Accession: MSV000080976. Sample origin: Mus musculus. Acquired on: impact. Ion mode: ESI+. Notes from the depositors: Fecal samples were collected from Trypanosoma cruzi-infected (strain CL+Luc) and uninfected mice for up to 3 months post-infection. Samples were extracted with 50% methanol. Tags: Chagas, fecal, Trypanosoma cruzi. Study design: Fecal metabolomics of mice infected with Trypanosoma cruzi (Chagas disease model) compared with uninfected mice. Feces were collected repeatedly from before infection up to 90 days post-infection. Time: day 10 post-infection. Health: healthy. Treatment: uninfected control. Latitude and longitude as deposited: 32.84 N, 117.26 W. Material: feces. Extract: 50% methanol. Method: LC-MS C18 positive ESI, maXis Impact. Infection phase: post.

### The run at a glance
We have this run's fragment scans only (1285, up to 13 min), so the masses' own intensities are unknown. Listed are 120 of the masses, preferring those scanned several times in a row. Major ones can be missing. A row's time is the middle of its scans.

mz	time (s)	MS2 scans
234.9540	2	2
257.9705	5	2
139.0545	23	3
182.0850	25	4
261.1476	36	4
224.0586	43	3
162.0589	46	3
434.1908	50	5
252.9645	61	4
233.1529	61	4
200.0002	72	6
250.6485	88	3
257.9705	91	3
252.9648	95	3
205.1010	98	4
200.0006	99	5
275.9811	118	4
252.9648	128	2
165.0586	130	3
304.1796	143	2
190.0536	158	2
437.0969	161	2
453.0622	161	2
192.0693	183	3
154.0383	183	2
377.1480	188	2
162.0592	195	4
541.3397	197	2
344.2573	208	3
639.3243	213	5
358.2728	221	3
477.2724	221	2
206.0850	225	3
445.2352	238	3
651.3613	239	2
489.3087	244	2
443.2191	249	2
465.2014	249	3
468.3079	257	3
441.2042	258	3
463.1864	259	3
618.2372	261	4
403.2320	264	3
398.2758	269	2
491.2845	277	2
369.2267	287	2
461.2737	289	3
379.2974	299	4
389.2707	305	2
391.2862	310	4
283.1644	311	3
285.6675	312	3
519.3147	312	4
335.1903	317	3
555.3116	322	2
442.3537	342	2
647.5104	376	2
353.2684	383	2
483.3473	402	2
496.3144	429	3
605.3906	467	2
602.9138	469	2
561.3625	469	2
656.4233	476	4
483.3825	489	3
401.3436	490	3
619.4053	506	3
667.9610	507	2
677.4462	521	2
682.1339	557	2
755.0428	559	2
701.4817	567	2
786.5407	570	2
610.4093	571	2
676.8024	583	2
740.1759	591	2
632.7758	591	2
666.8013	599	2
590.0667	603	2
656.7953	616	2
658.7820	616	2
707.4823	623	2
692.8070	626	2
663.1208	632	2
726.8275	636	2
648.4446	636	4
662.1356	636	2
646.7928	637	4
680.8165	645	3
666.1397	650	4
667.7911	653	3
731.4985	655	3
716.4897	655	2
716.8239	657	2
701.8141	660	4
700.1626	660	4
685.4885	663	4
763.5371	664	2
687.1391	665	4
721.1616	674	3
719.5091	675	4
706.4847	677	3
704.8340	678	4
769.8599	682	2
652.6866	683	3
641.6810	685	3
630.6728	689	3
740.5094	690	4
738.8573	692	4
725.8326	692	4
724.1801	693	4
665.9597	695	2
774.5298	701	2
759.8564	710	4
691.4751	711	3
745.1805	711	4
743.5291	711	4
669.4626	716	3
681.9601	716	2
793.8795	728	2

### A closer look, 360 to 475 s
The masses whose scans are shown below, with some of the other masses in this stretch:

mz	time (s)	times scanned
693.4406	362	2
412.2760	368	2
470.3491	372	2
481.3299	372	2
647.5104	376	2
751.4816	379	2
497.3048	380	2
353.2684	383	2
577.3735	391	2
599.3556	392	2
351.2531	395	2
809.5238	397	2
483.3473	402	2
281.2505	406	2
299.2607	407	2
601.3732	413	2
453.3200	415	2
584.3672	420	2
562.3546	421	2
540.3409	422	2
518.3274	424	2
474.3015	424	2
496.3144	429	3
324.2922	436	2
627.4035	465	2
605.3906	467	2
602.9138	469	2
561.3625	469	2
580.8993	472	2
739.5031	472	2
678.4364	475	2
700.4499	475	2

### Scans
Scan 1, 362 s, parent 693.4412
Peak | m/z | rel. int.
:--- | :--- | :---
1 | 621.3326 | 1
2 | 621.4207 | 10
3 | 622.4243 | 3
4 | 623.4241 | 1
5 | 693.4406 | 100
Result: Ion C33H66NaO13+, likely [M+Na]+ of C33H66O13; structure open. Another ion of the same compound would help confirm this.

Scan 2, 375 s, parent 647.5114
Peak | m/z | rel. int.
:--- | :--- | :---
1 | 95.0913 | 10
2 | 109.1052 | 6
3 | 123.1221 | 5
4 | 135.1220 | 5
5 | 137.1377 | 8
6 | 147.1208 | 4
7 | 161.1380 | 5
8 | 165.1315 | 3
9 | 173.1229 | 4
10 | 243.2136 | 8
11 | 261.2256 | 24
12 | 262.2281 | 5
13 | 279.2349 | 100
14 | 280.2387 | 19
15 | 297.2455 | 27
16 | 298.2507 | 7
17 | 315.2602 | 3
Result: Ion formula probably C36H71O9+.
Fragment ions: 297.2455: C18H33O3+; 279.2349: C18H31O2+; 243.2136: C18H27+

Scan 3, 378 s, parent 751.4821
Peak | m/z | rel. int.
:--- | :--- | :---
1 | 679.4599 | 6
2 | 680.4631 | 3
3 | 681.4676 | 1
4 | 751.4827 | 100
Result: Ion formula probably C36H72NaO14+. Another ion of the same compound would help confirm this.
Fragment ions: 751.4827: precursor; 679.4599: C33H68NaO12+ (C3H4O2 lost)

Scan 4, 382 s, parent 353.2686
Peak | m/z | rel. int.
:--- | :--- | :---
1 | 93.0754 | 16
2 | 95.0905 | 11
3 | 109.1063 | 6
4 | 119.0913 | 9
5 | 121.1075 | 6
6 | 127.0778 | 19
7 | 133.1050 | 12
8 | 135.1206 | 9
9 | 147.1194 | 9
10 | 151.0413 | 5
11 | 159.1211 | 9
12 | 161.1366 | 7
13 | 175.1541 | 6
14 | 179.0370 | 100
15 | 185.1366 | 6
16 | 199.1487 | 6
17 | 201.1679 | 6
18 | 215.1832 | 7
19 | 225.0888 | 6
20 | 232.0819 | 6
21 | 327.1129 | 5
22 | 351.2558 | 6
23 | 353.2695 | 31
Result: Ion formula probably C21H37O4+. A better scan would help confirm this. Some main peaks are unassigned, so the spectrum may be mixed.

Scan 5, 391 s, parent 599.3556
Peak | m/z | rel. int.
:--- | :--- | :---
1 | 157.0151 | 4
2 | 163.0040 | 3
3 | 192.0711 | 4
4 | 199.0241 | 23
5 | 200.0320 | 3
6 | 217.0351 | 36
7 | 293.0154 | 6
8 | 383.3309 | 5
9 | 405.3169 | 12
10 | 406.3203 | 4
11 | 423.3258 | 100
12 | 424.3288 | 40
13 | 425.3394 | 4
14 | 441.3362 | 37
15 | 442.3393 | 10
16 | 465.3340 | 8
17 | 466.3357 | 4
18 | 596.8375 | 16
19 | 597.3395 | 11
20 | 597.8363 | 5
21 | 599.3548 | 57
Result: Ion C33H52NaO8+, likely [M+Na]+ of C33H52O8; structure open. Another ion of the same compound would help confirm this.
Fragment ions: 599.3548: precursor; 465.3340: C29H46NaO3+; 423.3258: C27H44NaO2+

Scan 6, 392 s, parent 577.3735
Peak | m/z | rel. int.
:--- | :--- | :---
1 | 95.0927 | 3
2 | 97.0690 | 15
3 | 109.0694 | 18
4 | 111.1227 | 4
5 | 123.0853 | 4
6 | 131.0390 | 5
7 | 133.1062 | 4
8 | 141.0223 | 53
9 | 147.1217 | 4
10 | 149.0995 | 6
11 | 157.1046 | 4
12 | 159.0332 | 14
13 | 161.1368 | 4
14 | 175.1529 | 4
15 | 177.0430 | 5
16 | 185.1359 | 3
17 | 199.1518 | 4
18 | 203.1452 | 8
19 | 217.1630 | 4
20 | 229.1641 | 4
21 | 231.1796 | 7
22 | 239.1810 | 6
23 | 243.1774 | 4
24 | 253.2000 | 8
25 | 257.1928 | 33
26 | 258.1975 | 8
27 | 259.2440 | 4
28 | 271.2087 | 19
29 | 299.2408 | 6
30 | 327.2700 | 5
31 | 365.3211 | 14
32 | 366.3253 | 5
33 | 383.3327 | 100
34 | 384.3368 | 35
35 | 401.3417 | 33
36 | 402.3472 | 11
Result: Appears at about the same time as scan 5, and together they fit one molecule, C33H52O8, as [M+Na]+ there and [M+H]+ here. That would make the ion C33H53O8+.
Fragment ions: 401.3417: C27H45O2+; 383.3327: C27H43O+; 365.3211: C27H41+; 327.2700: C23H35O+; 299.2408: C21H31O+; 271.2087: C19H27O+; 259.2440: C19H31+; 257.1928: C18H25O+; 239.1810: C18H23+; 203.1452: C14H19O+

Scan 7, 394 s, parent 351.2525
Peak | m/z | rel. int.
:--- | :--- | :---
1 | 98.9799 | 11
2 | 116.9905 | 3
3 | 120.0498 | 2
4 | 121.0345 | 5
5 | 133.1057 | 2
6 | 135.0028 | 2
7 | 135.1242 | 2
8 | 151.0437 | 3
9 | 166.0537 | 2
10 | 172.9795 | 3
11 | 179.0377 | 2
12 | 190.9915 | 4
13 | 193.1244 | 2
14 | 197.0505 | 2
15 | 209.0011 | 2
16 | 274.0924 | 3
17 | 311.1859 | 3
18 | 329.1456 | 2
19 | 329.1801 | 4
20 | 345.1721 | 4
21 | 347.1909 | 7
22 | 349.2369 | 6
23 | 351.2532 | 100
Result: Ion formula probably C19H36NaO4+. Another ion of the same compound would help confirm this.

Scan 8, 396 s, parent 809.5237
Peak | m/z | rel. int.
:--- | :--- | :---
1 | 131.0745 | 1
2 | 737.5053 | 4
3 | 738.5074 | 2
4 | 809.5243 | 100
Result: Ion formula probably C39H78NaO15+. Another ion of the same compound would help confirm this.

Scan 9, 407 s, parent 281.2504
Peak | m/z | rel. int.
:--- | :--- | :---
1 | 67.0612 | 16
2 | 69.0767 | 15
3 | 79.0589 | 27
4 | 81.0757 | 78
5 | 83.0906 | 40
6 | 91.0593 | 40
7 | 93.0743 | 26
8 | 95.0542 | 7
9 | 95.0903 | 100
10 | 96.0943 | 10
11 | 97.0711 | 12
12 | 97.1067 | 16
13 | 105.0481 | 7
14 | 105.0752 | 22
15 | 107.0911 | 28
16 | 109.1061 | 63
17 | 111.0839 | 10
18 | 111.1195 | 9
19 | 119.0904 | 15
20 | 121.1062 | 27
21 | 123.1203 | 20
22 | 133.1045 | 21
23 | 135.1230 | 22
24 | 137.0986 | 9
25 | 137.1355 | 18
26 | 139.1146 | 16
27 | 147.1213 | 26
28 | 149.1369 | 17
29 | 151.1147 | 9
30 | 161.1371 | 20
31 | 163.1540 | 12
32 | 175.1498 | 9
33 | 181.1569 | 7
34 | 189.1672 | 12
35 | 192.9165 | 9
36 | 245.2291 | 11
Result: Ion formula C18H33O2+; adduct and structure open. Some main peaks are unassigned, so the spectrum may be mixed.

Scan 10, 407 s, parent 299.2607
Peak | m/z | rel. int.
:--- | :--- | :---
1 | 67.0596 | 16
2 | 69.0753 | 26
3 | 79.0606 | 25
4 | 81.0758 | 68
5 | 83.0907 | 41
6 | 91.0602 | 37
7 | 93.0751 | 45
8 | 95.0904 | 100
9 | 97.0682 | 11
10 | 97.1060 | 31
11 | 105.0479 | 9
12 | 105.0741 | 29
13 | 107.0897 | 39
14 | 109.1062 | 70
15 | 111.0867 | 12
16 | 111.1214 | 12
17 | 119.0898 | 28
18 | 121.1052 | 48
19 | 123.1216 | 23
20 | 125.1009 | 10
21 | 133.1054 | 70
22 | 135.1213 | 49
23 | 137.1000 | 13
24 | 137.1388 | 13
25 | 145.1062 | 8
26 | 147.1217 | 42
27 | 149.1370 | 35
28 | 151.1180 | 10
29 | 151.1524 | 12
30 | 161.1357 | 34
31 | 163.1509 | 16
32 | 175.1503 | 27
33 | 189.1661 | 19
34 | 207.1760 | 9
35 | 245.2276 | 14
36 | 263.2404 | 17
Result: Ion formula probably C18H35O3+. A better scan would help confirm this. Some main peaks are unassigned, so the spectrum may be mixed.

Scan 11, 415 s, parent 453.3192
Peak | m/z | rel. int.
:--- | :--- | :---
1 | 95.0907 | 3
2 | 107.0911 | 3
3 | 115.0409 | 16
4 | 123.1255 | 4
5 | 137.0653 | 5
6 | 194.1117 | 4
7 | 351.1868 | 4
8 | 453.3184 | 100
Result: Ion formula C24H46NaO6+; adduct and structure open. A better scan would help confirm this.

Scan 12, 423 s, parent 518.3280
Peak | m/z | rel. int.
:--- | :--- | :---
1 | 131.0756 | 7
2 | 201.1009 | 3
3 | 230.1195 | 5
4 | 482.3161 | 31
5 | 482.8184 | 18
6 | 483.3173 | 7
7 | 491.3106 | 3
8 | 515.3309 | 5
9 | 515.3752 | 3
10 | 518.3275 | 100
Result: Ion formula probably C26H49NO7P+. A better scan would help confirm this.

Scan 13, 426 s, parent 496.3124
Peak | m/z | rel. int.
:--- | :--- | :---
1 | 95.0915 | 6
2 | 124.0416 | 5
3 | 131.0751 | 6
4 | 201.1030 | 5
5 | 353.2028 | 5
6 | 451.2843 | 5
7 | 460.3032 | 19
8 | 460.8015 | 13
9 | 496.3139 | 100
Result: Ion formula probably C26H43N2O7+. What was isolated is the M+1 isotope of that ion.

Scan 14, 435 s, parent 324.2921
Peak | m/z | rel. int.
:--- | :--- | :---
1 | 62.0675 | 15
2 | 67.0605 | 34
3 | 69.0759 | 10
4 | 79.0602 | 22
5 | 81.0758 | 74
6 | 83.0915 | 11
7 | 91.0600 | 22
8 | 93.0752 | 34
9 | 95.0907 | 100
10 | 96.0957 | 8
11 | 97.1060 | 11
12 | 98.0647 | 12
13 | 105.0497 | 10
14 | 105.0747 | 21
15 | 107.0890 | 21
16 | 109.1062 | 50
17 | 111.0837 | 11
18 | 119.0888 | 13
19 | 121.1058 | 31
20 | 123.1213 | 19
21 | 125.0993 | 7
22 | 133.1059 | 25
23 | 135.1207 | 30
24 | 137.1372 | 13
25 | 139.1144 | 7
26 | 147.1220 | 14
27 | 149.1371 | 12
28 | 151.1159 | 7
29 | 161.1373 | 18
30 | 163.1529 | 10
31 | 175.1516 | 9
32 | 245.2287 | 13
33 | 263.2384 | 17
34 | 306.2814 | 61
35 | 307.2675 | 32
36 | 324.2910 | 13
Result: Ion formula probably C20H38NO2+. A better scan would help confirm this. Some main peaks are unassigned, so the spectrum may be mixed.

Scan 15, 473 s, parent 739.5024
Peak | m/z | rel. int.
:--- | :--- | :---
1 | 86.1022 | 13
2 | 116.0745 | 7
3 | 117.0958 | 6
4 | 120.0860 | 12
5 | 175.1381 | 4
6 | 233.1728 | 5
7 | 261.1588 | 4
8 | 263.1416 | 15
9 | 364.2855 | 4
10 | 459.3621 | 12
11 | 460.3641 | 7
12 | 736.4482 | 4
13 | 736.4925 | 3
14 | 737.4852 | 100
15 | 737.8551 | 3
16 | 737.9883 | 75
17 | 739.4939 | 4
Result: Ion formula C42H67N4O7+; adduct and structure open. A better scan would help confirm this.

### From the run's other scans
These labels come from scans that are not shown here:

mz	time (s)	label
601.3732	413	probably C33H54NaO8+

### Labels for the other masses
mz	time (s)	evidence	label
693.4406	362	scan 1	probably C33H66O13 [M+Na]+
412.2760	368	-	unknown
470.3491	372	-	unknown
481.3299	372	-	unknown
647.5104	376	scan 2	tentatively C36H71O9+
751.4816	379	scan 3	tentatively C36H72NaO14+
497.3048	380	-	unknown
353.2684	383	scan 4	tentatively C21H37O4+ (the spectrum may be mixed)
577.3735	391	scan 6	probably C33H52O8 [M+H]+
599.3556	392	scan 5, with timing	probably [M+Na]+ of the molecule that gives 577.3735 (C33H52O8)
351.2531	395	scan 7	tentatively C19H36NaO4+
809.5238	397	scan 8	tentatively C39H78NaO15+
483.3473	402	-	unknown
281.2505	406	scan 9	probably C18H33O2+ (the spectrum may be mixed)
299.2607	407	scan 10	tentatively C18H35O3+ (the spectrum may be mixed)
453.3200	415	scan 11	probably C24H46NaO6+
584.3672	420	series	likely an ethoxylated polymer, one of a series 44.026 Da apart in neutral mass
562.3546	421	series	likely an ethoxylated polymer, one of a series 44.026 Da apart in neutral mass
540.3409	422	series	likely an ethoxylated polymer, one of a series 44.026 Da apart in neutral mass
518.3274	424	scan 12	tentatively C26H49NO7P+, in a PEG-type series, so probably a contaminant
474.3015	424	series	likely an ethoxylated polymer, one of a series 44.026 Da apart in neutral mass
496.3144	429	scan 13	perhaps an isotope peak of C26H43N2O7+, in a PEG-type series, so probably a contaminant
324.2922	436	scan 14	tentatively C20H38NO2+ (the spectrum may be mixed)
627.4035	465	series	likely an ethoxylated polymer, one of a series 44.026 Da apart in neutral mass
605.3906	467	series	likely an ethoxylated polymer, one of a series 44.026 Da apart in neutral mass
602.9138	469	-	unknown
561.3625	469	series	likely an ethoxylated polymer, one of a series 44.026 Da apart in neutral mass
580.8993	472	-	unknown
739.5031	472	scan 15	probably C42H67N4O7+
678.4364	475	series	likely an ethoxylated polymer, one of a series 44.026 Da apart in neutral mass
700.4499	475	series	likely an ethoxylated polymer, one of a series 44.026 Da apart in neutral mass

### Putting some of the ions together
- At 391 s, 2 masses probably come from one molecule, C33H52O8: 577.3735 [M+H]+ and 599.3556 [M+Na]+.